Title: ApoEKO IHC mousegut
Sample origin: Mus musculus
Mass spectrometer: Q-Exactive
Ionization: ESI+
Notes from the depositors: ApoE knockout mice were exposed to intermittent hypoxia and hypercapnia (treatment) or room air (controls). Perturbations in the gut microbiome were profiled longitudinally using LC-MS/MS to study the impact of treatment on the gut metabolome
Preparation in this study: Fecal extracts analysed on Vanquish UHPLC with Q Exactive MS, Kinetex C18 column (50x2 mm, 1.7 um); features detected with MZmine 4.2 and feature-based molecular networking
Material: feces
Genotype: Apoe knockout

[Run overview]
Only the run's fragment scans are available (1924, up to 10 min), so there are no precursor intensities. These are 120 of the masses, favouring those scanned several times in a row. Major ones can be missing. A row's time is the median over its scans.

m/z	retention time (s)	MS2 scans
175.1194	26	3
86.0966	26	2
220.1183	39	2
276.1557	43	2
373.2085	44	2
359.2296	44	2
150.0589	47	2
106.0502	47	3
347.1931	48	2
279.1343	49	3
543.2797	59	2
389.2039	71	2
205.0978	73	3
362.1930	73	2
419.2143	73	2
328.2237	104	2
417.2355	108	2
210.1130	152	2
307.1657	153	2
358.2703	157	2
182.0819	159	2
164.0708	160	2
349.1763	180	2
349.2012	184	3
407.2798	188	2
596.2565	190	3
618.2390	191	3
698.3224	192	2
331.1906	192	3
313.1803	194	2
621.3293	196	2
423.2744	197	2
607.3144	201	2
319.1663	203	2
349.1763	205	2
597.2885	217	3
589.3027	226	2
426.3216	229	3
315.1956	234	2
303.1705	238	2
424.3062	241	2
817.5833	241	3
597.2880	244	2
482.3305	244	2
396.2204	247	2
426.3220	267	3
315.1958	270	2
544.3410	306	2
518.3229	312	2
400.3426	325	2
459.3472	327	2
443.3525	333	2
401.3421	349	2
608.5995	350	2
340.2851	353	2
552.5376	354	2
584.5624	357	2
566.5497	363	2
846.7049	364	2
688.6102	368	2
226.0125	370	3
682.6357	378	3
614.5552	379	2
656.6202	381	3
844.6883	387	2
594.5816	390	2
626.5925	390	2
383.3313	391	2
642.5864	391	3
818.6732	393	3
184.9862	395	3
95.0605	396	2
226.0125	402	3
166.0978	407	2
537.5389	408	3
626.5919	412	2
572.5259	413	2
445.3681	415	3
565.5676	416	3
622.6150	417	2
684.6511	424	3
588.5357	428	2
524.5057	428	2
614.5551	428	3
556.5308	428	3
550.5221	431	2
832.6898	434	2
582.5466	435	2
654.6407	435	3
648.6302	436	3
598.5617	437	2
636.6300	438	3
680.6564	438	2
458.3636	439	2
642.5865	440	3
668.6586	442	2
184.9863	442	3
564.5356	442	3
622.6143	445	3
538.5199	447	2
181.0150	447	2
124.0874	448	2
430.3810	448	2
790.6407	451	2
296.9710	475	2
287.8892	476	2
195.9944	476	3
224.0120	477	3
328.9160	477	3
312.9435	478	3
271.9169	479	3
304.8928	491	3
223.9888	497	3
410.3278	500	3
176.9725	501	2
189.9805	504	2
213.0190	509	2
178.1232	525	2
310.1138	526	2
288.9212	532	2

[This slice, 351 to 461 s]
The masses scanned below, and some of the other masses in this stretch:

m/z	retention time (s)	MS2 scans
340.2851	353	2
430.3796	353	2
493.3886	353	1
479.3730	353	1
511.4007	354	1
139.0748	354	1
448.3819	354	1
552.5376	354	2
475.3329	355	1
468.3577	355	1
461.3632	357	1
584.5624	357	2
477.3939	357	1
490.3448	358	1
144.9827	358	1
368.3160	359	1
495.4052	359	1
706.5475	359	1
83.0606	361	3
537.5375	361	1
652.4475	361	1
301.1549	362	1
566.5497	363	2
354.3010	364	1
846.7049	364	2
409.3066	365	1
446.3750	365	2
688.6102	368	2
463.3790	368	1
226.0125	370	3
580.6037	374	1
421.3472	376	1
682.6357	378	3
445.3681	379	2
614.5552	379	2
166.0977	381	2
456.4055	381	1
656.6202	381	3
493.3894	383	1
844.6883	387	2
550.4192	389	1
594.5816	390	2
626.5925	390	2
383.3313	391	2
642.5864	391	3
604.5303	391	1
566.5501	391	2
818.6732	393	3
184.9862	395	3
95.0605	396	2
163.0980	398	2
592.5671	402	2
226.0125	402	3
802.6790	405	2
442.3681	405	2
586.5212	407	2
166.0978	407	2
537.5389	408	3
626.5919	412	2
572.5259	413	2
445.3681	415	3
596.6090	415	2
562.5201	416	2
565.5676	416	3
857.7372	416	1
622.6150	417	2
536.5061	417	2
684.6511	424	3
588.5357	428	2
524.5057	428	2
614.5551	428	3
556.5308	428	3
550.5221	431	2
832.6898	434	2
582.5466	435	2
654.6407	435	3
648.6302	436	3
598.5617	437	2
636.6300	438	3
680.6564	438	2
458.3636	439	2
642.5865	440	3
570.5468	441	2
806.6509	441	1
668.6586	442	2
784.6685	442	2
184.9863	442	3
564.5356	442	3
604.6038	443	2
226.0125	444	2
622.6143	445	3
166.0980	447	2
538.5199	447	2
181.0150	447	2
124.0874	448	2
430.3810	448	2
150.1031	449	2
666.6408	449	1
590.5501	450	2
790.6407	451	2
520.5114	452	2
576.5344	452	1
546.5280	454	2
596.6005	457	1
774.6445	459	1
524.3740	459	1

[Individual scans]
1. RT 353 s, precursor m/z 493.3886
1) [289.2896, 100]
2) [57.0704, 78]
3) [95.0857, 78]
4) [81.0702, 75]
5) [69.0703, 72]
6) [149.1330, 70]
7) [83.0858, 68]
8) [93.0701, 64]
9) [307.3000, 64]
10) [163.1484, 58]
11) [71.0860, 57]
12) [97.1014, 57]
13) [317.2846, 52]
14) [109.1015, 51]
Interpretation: Precursor ion composition C30H53O5+; no structure assigned.
Assigned peaks: 317.2846 C22H37O+; 307.3000 C21H39O+; 289.2896 C21H37+; 163.1484 C12H19+; 149.1330 C11H17+; 109.1015 C8H13+; 97.1014 C7H13+; 95.0857 C7H11+; 93.0701 C7H9+; 83.0858 C6H11+; 81.0702 C6H9+; 71.0860 C5H11+; 69.0703 C5H9+; 57.0704 C4H9+

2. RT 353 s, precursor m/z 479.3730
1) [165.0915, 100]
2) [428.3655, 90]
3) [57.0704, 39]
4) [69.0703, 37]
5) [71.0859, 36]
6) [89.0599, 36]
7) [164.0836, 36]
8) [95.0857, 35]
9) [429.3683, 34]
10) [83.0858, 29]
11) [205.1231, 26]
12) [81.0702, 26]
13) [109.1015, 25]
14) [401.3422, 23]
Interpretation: Tentative composition C29H51O5+. Another ion of the same compound would help confirm this. Confidence 0.83.
Assigned peaks: 401.3422 C27H45O2+ loss of C2H6O3; 205.1231 C13H17O2+; 165.0915 C10H13O2+; 164.0836 C10H12O2+•; 109.1015 C8H13+; 95.0857 C7H11+; 83.0858 C6H11+; 81.0702 C6H9+; 71.0859 C5H11+; 69.0703 C5H9+; 57.0704 C4H9+

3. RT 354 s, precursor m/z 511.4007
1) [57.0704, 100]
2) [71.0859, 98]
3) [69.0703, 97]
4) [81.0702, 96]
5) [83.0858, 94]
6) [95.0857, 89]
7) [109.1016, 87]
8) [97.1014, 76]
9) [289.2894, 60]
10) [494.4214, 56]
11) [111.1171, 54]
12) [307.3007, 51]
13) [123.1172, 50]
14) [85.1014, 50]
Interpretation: Tentative composition C30H55O6+. Confidence 0.70.
Assigned peaks: 307.3007 C21H39O+; 289.2894 C21H37+; 123.1172 C9H15+; 111.1171 C8H15+; 109.1016 C8H13+; 97.1014 C7H13+; 95.0857 C7H11+; 85.1014 C6H13+; 83.0858 C6H11+; 81.0702 C6H9+; 71.0859 C5H11+; 69.0703 C5H9+; 57.0704 C4H9+

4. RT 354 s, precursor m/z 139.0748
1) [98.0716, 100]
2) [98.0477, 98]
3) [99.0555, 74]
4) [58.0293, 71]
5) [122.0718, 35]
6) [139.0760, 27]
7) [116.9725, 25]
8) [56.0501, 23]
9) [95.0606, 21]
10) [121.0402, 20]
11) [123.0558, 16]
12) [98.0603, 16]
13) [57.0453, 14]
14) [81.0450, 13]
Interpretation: Tentative composition C8H11O2+. This spectrum alone may not be enough to confirm it. Much of the strong signal is not assigned to this ion.

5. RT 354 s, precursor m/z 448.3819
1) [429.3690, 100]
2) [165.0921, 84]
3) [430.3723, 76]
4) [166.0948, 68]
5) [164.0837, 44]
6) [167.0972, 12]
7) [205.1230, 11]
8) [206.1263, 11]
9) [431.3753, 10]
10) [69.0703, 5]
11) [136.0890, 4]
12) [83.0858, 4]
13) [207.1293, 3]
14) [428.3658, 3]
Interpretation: Mass differences fit H2O to 430.3723. Fragments with one fitting formula: 165.0921 C10H13O2+, 69.0703 C5H9+.

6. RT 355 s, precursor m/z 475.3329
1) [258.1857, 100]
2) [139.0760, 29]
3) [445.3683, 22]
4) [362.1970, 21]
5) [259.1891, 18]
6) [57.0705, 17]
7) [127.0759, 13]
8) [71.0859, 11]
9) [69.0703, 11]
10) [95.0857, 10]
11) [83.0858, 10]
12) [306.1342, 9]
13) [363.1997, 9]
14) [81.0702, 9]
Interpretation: Tentative formulas, best first: C31H43N2O2+ 0.13. Fragments with one fitting formula: 139.0760 C8H11O2+, 127.0759 C7H11O2+, 95.0857 C7H11+, 83.0858 C6H11+, 81.0702 C6H9+, 71.0859 C5H11+, 69.0703 C5H9+, 57.0705 C4H9+.

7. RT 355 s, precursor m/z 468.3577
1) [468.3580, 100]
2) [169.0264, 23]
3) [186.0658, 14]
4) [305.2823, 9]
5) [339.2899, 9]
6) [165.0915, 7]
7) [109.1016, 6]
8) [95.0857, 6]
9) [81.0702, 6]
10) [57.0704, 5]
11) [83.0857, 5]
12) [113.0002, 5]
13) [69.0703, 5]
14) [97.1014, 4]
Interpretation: Fragments with one fitting formula: 109.1016 C8H13+, 97.1014 C7H13+, 95.0857 C7H11+, 83.0857 C6H11+, 81.0702 C6H9+, 69.0703 C5H9+, 57.0704 C4H9+.

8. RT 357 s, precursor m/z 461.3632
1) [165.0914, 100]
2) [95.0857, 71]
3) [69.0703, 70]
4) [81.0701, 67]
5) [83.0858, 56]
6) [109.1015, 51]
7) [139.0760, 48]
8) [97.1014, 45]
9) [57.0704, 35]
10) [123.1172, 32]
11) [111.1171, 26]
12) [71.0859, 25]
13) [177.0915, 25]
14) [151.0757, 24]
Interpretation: Composition C29H49O4+; not identified further. This scan alone may not settle the call. Confidence 0.97.
Assigned peaks: 177.0915 C11H13O2+; 165.0914 C10H13O2+; 151.0757 C9H11O2+; 139.0760 C8H11O2+; 123.1172 C9H15+; 111.1171 C8H15+; 109.1015 C8H13+; 97.1014 C7H13+; 95.0857 C7H11+; 83.0858 C6H11+; 81.0701 C6H9+; 71.0859 C5H11+; 69.0703 C5H9+; 57.0704 C4H9+

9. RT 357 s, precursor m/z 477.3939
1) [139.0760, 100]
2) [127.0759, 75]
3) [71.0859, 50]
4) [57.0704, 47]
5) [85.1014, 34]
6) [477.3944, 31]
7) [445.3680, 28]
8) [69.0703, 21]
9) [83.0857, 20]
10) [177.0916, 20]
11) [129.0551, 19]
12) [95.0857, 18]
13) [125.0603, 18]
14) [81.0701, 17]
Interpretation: Composition C30H53O4+; not identified further. Confidence 0.98.
Assigned peaks: 477.3944 precursor; 445.3680 C29H49O3+ loss of CH4O; 177.0916 C11H13O2+; 139.0760 C8H11O2+; 129.0551 C6H9O3+; 127.0759 C7H11O2+; 125.0603 C7H9O2+; 95.0857 C7H11+; 85.1014 C6H13+; 83.0857 C6H11+; 81.0701 C6H9+; 71.0859 C5H11+; 69.0703 C5H9+; 57.0704 C4H9+

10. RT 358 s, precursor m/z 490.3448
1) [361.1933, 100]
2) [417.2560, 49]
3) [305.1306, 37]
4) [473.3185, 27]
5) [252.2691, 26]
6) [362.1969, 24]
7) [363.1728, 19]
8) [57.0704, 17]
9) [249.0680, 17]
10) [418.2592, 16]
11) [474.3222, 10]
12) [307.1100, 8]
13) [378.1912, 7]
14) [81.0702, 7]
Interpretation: Tentative composition C29H49NO3P+. Confidence 0.77. Class: Benzene and substituted derivatives. This scan alone may not settle the call.
Assigned peaks: 473.3185 C29H46O3P+ loss of NH3; 417.2560 C25H38O3P+ loss of C4H11N; 361.1933 C21H30O3P+; 305.1306 C17H22O3P+; 252.2691 C17H34N+; 249.0680 C13H14O3P+; 81.0702 C6H9+; 57.0704 C4H9+

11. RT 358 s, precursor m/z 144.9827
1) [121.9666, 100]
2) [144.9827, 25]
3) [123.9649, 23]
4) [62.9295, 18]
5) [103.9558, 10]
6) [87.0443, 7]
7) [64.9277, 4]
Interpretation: Likely inorganic or metal-containing ion. Confidence 0.80.

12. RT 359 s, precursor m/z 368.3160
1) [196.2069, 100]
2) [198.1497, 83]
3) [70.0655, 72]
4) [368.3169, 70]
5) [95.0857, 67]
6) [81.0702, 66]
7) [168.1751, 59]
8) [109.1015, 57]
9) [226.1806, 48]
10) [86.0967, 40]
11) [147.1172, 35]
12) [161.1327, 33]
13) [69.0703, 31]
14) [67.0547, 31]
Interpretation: Tentative composition C22H42NO3+. Confidence 0.89.
Assigned peaks: 368.3169 precursor; 226.1806 C13H24NO2+; 198.1497 C11H20NO2+; 196.2069 C13H26N+; 168.1751 C11H22N+; 161.1327 C12H17+; 147.1172 C11H15+; 109.1015 C8H13+; 95.0857 C7H11+; 86.0967 C5H12N+; 81.0702 C6H9+; 70.0655 C4H8N+; 69.0703 C5H9+; 67.0547 C5H7+

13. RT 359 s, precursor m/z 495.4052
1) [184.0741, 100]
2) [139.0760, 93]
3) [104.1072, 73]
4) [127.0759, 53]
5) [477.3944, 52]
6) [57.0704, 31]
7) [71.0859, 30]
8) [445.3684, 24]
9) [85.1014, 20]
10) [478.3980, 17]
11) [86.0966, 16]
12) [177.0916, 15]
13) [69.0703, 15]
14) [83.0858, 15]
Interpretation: Mass differences fit H2O to 477.3944. Fragments with one fitting formula: 139.0760 C8H11O2+, 127.0759 C7H11O2+, 104.1072 C5H14NO+, 86.0966 C5H12N+, 85.1014 C6H13+, 83.0858 C6H11+, 71.0859 C5H11+, 69.0703 C5H9+, 57.0704 C4H9+.

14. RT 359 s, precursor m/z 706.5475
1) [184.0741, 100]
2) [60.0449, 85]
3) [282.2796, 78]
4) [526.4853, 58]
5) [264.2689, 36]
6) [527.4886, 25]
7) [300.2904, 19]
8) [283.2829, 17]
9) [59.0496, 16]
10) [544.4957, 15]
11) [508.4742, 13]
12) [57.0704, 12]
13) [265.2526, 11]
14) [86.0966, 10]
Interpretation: Mass differences fit C6H10O5 to 544.4957, C6H12O6 to 526.4853. Fragments with one fitting formula: 86.0966 C5H12N+, 60.0449 C2H6NO+, 59.0496 C3H7O+, 57.0704 C4H9+.

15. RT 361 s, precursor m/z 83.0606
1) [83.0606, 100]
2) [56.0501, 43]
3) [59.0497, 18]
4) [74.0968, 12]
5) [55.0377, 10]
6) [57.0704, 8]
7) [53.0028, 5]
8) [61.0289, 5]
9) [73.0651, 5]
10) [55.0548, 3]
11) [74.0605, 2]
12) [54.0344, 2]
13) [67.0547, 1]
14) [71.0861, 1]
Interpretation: C4H7N2+; most likely C4H6N2 as [M+H]+. No structure assigned.

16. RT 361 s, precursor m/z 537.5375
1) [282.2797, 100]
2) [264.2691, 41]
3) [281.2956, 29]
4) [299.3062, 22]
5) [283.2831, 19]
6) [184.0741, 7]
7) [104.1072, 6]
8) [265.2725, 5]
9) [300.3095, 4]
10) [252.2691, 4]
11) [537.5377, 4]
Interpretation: Tentative composition C34H69N2O2+. Confidence 0.63.
Structure candidates for C34H68N2O2 [M+H]+, most likely first: N-[2-(hexadecanoylamino)ethyl]hexadecanamide, CCCCCCCCCCCCCCCC(=O)NCCNC(=O)CCCCCCCCCCCCCCC (0.25); N-(2-aminoethyl)-N-hexadecanoylhexadecanamide, CCCCCCCCCCCCCCCC(=O)N(CCN)C(=O)CCCCCCCCCCCCCCC (0.04); something else (0.71)
Assigned peaks: 537.5377 precursor; 299.3062 C18H39N2O+; 282.2797 C18H36NO+; 281.2956 C18H37N2+; 264.2691 C18H34N+; 104.1072 C5H14NO+

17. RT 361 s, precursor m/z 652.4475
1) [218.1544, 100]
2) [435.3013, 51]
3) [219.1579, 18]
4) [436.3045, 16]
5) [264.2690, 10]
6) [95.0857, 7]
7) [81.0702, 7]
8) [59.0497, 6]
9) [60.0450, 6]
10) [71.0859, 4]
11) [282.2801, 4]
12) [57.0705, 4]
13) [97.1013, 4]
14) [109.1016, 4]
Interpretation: Tentative formulas, best first: C33H66NO9S+ 0.09. Fragments with one fitting formula: 95.0857 C7H11+, 81.0702 C6H9+, 60.0450 C2H6NO+, 59.0497 C3H7O+.

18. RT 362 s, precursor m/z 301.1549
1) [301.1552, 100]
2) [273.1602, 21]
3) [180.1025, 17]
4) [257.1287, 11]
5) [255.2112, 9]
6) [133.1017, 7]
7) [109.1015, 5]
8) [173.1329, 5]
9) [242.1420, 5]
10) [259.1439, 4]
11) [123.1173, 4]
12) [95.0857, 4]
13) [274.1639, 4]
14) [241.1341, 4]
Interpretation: Composition C17H21N2O3+; not identified further. This scan alone may not settle the call. Confidence 0.95.
Assigned peaks: 301.1552 precursor; 273.1602 C16H21N2O2+ loss of CO; 259.1439 C15H19N2O2+ loss of C2H2O; 257.1287 C15H17N2O2+ loss of C2H4O; 242.1420 C15H18N2O+•; 241.1341 C15H17N2O+ loss of C2H4O2; 180.1025 C10H14NO2+; 173.1329 C13H17+; 133.1017 C10H13+; 123.1173 C9H15+; 109.1015 C8H13+; 95.0857 C7H11+

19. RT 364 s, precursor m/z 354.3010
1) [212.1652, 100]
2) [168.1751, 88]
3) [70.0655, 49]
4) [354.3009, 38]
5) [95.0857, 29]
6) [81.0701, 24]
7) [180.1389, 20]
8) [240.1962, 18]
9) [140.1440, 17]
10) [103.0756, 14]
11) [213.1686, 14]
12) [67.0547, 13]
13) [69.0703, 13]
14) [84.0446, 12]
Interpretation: Composition C21H40NO3+; not identified further. Confidence 0.97.
Assigned peaks: 354.3009 precursor; 240.1962 C14H26NO2+; 212.1652 C12H22NO2+; 180.1389 C11H18NO+; 168.1751 C11H22N+; 140.1440 C9H18N+; 103.0756 C5H11O2+; 95.0857 C7H11+; 84.0446 C4H6NO+; 81.0701 C6H9+; 70.0655 C4H8N+; 69.0703 C5H9+; 67.0547 C5H7+

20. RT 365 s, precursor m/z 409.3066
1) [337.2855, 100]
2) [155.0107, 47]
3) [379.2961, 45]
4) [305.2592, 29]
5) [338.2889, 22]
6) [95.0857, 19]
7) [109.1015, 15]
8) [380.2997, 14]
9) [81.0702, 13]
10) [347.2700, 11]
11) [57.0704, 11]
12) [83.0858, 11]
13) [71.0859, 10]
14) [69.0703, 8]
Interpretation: Tentative composition C23H41N2O4+. Confidence 0.78.
Assigned peaks: 379.2961 C22H39N2O3+ loss of CH2O; 347.2700 C21H35N2O2+ loss of C2H6O2; 337.2855 C20H37N2O2+ loss of C3H4O2; 305.2592 C19H33N2O+; 109.1015 C8H13+; 95.0857 C7H11+; 83.0858 C6H11+; 81.0702 C6H9+; 71.0859 C5H11+; 69.0703 C5H9+; 57.0704 C4H9+

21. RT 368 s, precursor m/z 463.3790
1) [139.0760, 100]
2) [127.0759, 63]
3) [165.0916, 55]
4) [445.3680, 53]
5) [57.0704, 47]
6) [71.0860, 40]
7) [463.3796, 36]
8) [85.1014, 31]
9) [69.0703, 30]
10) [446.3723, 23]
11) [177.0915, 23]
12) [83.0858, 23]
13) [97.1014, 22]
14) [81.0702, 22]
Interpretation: Composition C29H51O4+; not identified further. Confidence 0.99.
Assigned peaks: 463.3796 precursor; 445.3680 C29H49O3+ loss of H2O; 177.0915 C11H13O2+; 165.0916 C10H13O2+; 139.0760 C8H11O2+; 127.0759 C7H11O2+; 97.1014 C7H13+; 85.1014 C6H13+; 83.0858 C6H11+; 81.0702 C6H9+; 71.0860 C5H11+; 69.0703 C5H9+; 57.0704 C4H9+

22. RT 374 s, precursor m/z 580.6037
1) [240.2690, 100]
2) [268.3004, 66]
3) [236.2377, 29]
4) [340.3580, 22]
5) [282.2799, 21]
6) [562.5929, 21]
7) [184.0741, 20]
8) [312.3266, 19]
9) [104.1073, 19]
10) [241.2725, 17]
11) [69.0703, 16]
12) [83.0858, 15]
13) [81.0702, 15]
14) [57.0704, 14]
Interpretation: C38H78NO2+; most likely C38H77NO2 as [M+H]+. No structure assigned. Confidence 0.79.
Structure candidates for C38H77NO2 [M+H]+, most likely first: N-[(2S,3R)-3-hydroxyoctadecan-2-yl]icosanamide, CCCCCCCCCCCCCCCCCCCC(=O)NC(C)C(O)CCCCCCCCCCCCCCC (0.07); CCCCCCCCCCCCCCCCCCCCCC(=O)NC(C)C(O)CCCCCCCCCCCCC (in silico) (0.05); CCCCCCCCCCCCCCCCCCCCCC(=O)NC(O)CCCCCCCCCCCCCCC (in silico) (0.04); something else (0.84)
Assigned peaks: 562.5929 C38H76NO+ loss of H2O; 340.3580 C22H46NO+; 312.3266 C20H42NO+; 282.2799 C18H36NO+; 268.3004 C18H38N+; 240.2690 C16H34N+; 236.2377 C16H30N+; 104.1073 C5H14NO+; 83.0858 C6H11+; 81.0702 C6H9+; 69.0703 C5H9+; 57.0704 C4H9+

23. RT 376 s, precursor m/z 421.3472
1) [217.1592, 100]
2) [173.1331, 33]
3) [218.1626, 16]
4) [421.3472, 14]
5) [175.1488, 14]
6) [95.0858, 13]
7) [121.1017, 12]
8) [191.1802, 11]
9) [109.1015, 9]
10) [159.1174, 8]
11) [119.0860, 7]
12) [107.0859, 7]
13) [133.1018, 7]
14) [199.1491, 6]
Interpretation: Composition C30H45O+; not identified further. Confidence 0.98.
Assigned peaks: 421.3472 precursor; 217.1592 C15H21O+; 199.1491 C15H19+; 191.1802 C14H23+; 175.1488 C13H19+; 173.1331 C13H17+; 159.1174 C12H15+; 133.1018 C10H13+; 121.1017 C9H13+; 119.0860 C9H11+; 109.1015 C8H13+; 107.0859 C8H11+; 95.0858 C7H11+

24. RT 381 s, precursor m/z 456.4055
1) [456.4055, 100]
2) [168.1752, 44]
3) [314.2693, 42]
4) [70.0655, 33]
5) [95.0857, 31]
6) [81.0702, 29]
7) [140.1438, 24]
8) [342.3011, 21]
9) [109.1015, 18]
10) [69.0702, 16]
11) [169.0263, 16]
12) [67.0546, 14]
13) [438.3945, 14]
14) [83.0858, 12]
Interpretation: Tentative composition C27H54NO4+. Confidence 0.69.
Assigned peaks: 456.4055 precursor; 438.3945 C27H52NO3+ loss of H2O; 342.3011 C20H40NO3+; 314.2693 C18H36NO3+; 168.1752 C11H22N+; 140.1438 C9H18N+; 109.1015 C8H13+; 95.0857 C7H11+; 83.0858 C6H11+; 81.0702 C6H9+; 70.0655 C4H8N+; 69.0702 C5H9+; 67.0546 C5H7+

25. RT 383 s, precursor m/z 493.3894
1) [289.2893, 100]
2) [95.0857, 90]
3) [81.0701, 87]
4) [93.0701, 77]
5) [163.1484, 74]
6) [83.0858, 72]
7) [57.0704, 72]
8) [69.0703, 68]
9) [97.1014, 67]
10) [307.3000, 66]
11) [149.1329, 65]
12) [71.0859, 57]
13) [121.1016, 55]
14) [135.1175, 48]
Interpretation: Formula only (level 4): ion C30H53O5+; adduct uncertain.
Assigned peaks: 307.3000 C21H39O+; 289.2893 C21H37+; 163.1484 C12H19+; 149.1329 C11H17+; 135.1175 C10H15+; 121.1016 C9H13+; 97.1014 C7H13+; 95.0857 C7H11+; 93.0701 C7H9+; 83.0858 C6H11+; 81.0701 C6H9+; 71.0859 C5H11+; 69.0703 C5H9+; 57.0704 C4H9+

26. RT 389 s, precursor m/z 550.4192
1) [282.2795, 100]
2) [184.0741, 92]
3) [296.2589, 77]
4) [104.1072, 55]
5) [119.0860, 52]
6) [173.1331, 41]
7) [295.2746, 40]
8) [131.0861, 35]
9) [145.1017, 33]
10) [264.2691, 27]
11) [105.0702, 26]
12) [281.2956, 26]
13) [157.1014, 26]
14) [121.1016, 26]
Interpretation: Fragments with one fitting formula: 173.1331 C13H17+, 157.1014 C12H13+, 145.1017 C11H13+, 131.0861 C10H11+, 121.1016 C9H13+, 119.0860 C9H11+, 105.0702 C8H9+, 104.1072 C5H14NO+.

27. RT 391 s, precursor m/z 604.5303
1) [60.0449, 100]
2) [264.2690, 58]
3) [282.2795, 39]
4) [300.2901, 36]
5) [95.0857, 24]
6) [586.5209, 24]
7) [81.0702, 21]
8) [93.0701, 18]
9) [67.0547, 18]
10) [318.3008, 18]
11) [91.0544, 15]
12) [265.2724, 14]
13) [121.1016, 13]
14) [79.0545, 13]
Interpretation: Composition C38H70NO4+; not identified further. Confidence 1.00.
Assigned peaks: 586.5209 C38H68NO3+ loss of H2O; 318.3008 C18H40NO3+; 300.2901 C18H38NO2+; 282.2795 C18H36NO+; 264.2690 C18H34N+; 121.1016 C9H13+; 95.0857 C7H11+; 93.0701 C7H9+; 91.0544 C7H7+; 81.0702 C6H9+; 79.0545 C6H7+; 67.0547 C5H7+; 60.0449 C2H6NO+

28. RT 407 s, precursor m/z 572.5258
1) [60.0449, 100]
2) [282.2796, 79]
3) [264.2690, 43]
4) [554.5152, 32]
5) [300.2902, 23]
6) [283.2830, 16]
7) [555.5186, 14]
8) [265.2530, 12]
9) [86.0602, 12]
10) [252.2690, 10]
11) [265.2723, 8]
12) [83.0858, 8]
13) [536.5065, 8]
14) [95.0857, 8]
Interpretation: Composition C34H70NO5+; not identified further. Confidence 1.00. Class: Sphingolipids.
Assigned peaks: 554.5152 C34H68NO4+ loss of H2O; 536.5065 C34H66NO3+ loss of 2 H2O; 300.2902 C18H38NO2+; 282.2796 C18H36NO+; 265.2530 C18H33O+; 264.2690 C18H34N+; 252.2690 C17H34N+; 95.0857 C7H11+; 86.0602 C4H8NO+; 83.0858 C6H11+; 60.0449 C2H6NO+

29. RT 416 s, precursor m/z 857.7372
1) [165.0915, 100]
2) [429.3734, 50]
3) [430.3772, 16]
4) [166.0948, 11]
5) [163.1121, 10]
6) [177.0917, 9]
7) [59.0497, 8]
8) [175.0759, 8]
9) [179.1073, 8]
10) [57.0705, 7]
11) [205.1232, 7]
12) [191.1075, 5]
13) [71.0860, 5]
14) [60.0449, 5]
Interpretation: Tentative composition C58H97O4+. Another ion of the same compound would help confirm this. Confidence 0.72.
Assigned peaks: 429.3734 C29H49O2+; 205.1232 C13H17O2+; 191.1075 C12H15O2+; 179.1073 C11H15O2+; 177.0917 C11H13O2+; 175.0759 C11H11O2+; 165.0915 C10H13O2+; 163.1121 C11H15O+; 71.0860 C5H11+; 59.0497 C3H7O+; 57.0705 C4H9+

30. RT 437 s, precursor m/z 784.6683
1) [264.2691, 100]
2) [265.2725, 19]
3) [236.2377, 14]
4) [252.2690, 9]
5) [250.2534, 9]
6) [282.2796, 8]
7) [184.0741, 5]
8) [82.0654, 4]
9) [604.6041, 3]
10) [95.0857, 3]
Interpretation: Lipid: HexCer 18:1;O2/22:0 (C46H89NO8, [M+H]+).
Assigned peaks: 282.2796 C18H36NO+; 264.2691 C18H34N+; 252.2690 C17H34N+; 250.2534 C17H32N+; 236.2377 C16H30N+; 82.0654 C5H8N+

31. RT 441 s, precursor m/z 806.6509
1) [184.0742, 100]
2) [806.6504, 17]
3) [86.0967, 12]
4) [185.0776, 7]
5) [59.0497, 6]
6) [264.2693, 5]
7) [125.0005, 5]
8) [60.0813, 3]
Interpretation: Appears at about the same time as scan 30, and together they fit one molecule, C46H89NO8, as [M+H]+ there and [M+Na]+ here. From this scan alone: Fragments with one fitting formula: 86.0967 C5H12N+, 59.0497 C3H7O+.

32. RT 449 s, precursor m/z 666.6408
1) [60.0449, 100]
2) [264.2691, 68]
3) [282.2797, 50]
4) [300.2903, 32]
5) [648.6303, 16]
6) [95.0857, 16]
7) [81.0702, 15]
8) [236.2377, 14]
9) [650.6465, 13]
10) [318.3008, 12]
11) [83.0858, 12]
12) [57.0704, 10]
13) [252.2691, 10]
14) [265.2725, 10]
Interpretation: Tentatively the lipid Cer 42:1;O3 (C42H83NO4, [M+H]+). Confidence 0.53.
Assigned peaks: 648.6303 C42H82NO3+ loss of H2O; 318.3008 C18H40NO3+; 300.2903 C18H38NO2+; 282.2797 C18H36NO+; 264.2691 C18H34N+; 252.2691 C17H34N+; 236.2377 C16H30N+; 95.0857 C7H11+; 83.0858 C6H11+; 81.0702 C6H9+; 60.0449 C2H6NO+; 57.0704 C4H9+

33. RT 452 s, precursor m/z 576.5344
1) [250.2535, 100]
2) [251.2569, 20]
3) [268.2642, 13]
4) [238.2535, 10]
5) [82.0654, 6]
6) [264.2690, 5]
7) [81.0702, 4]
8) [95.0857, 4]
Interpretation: Tentatively the lipid Cer 37:2;O3 (C37H71NO4, [M+H-H2O]+). Confidence 0.76.
Assigned peaks: 268.2642 C17H34NO+; 264.2690 C18H34N+; 250.2535 C17H32N+; 238.2535 C16H32N+; 82.0654 C5H8N+

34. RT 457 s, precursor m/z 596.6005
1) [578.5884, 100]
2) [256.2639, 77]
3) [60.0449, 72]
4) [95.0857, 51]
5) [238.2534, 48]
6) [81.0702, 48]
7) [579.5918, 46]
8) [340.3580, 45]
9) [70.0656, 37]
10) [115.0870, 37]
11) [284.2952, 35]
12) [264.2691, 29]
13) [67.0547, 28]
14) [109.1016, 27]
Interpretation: C38H78NO3+; most likely C38H77NO3 as [M+H]+. No structure assigned. Confidence 0.99. Class: Sphingolipids.
Assigned peaks: 578.5884 C38H76NO2+ loss of H2O; 340.3580 C22H46NO+; 284.2952 C18H38NO+; 264.2691 C18H34N+; 256.2639 C16H34NO+; 238.2534 C16H32N+; 109.1016 C8H13+; 95.0857 C7H11+; 81.0702 C6H9+; 70.0656 C4H8N+; 67.0547 C5H7+; 60.0449 C2H6NO+

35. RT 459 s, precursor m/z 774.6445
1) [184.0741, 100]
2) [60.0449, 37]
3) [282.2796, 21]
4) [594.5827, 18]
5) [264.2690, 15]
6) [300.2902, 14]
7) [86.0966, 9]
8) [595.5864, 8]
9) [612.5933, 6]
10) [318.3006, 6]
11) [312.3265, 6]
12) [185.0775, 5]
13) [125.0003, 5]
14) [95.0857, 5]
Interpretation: Mass differences fit C6H12O6 to 594.5827. Fragments with one fitting formula: 86.0966 C5H12N+, 60.0449 C2H6NO+.

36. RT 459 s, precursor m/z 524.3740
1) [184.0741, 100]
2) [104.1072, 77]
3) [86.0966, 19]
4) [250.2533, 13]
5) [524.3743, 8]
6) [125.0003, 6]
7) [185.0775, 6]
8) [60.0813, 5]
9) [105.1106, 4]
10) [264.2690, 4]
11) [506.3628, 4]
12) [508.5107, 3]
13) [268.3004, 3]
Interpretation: lysophosphatidylcholine; LPC 18:0; C26H54NO7P; [M+H]+. The spectrum gives chain length, not branching or attachment site.
Assigned peaks: 524.3743 precursor; 264.2690 C18H34N+; 250.2533 C17H32N+; 184.0741 C5H15NO4P+; 125.0003 C2H6O4P+; 104.1072 C5H14NO+; 86.0966 C5H12N+; 60.0813 C3H10N+

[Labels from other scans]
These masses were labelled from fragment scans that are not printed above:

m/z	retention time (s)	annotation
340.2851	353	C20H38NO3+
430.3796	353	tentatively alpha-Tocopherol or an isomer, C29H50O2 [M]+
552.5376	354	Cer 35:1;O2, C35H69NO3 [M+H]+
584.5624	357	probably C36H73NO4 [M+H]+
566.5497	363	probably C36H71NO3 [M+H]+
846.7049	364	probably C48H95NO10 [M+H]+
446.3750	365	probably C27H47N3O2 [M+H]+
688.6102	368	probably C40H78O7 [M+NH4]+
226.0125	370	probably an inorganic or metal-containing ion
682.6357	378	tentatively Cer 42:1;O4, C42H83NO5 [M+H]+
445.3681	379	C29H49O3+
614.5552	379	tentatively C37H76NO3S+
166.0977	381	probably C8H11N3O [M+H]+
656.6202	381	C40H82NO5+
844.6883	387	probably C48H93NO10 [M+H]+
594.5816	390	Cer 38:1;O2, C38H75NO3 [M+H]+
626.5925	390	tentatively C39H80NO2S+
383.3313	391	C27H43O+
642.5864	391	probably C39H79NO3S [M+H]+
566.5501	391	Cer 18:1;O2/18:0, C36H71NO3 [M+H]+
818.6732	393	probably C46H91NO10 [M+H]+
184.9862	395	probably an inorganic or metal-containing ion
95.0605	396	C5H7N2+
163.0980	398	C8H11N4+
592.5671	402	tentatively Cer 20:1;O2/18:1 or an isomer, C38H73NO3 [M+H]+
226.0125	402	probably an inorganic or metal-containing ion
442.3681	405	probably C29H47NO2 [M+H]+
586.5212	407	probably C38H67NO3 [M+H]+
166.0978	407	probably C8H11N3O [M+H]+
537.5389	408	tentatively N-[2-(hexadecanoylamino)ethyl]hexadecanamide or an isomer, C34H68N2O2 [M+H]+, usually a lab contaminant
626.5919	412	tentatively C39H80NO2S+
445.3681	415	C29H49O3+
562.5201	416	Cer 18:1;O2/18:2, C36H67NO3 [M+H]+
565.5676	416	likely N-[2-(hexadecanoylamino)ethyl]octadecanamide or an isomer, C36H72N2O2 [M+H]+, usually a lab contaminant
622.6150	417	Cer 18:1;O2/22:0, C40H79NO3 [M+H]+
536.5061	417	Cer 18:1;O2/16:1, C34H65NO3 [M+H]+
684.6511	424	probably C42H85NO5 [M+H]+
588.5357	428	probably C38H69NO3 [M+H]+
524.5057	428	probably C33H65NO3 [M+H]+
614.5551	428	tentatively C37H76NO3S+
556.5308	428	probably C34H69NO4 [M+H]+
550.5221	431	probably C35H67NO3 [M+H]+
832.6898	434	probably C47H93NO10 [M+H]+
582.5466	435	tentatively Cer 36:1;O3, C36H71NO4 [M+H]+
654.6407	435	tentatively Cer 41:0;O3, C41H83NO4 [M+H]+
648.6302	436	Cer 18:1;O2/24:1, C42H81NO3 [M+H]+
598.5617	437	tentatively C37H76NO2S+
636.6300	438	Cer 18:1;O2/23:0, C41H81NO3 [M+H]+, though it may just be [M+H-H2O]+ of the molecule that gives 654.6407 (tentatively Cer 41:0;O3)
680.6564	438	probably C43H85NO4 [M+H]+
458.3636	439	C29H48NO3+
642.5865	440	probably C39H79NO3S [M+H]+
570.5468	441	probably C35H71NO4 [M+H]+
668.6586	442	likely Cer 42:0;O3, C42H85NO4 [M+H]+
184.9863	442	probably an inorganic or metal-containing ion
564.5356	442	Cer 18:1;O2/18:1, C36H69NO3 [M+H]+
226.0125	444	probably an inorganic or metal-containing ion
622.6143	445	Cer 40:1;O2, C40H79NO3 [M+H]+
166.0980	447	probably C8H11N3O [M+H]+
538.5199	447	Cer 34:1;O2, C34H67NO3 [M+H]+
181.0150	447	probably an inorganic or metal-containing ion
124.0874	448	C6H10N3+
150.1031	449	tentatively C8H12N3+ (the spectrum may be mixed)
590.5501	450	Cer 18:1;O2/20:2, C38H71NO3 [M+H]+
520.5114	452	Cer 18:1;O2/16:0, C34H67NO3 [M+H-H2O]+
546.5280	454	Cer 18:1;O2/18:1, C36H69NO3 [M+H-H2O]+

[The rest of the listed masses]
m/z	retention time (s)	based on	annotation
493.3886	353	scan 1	C30H53O5+
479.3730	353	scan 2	tentatively C29H51O5+
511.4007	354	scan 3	tentatively C30H55O6+
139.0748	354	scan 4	tentatively C8H11O2+ (the spectrum may be mixed)
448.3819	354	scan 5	unknown
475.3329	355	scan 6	unknown
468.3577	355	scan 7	unknown
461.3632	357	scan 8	probably C29H49O4+
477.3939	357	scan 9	C30H53O4+
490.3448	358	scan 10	tentatively C29H49NO3P+
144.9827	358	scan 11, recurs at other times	probably an inorganic or metal-containing ion (perhaps background, or a peak's tail)
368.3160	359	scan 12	tentatively C22H42NO3+
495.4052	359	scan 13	unknown
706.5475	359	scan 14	unknown
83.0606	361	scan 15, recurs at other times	probably C4H6N2 [M+H]+ (perhaps background, or a peak's tail)
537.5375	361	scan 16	tentatively C34H69N2O2+
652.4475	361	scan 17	unknown
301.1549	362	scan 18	probably C17H21N2O3+
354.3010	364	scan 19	C21H40NO3+
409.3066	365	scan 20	tentatively C23H41N2O4+
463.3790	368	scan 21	C29H51O4+
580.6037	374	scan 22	probably C38H77NO2 [M+H]+
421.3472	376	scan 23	C30H45O+
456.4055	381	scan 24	tentatively C27H54NO4+
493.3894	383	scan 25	C30H53O5+
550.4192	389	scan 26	unknown
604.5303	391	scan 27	C38H70NO4+
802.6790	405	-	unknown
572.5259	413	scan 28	C34H70NO5+
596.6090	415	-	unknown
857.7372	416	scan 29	tentatively C58H97O4+
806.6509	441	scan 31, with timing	probably [M+Na]+ of the molecule that gives 784.6685 (HexCer 18:1;O2/22:0)
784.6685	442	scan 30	HexCer 18:1;O2/22:0, C46H89NO8 [M+H]+
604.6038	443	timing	probably [M+H-H2O]+ of the molecule that gives 622.6143 (Cer 40:1;O2)
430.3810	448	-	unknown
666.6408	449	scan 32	tentatively Cer 42:1;O3, C42H83NO4 [M+H]+
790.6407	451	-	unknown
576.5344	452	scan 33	tentatively Cer 37:2;O3, C37H71NO4 [M+H-H2O]+
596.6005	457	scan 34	probably C38H77NO3 [M+H]+
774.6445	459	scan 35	unknown
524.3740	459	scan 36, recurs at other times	LPC 18:0, C26H54NO7P [M+H]+ (perhaps background, or a peak's tail)

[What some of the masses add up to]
- At 442 s, 2 masses probably come from one molecule, HexCer 18:1;O2/22:0 (C46H89NO8): 784.6685 [M+H]+ and 806.6509 [M+Na]+.
- At 445 s, 2 masses probably come from one molecule, Cer 40:1;O2 (C40H79NO3): 622.6143 [M+H]+ and 604.6038 [M+H-H2O]+.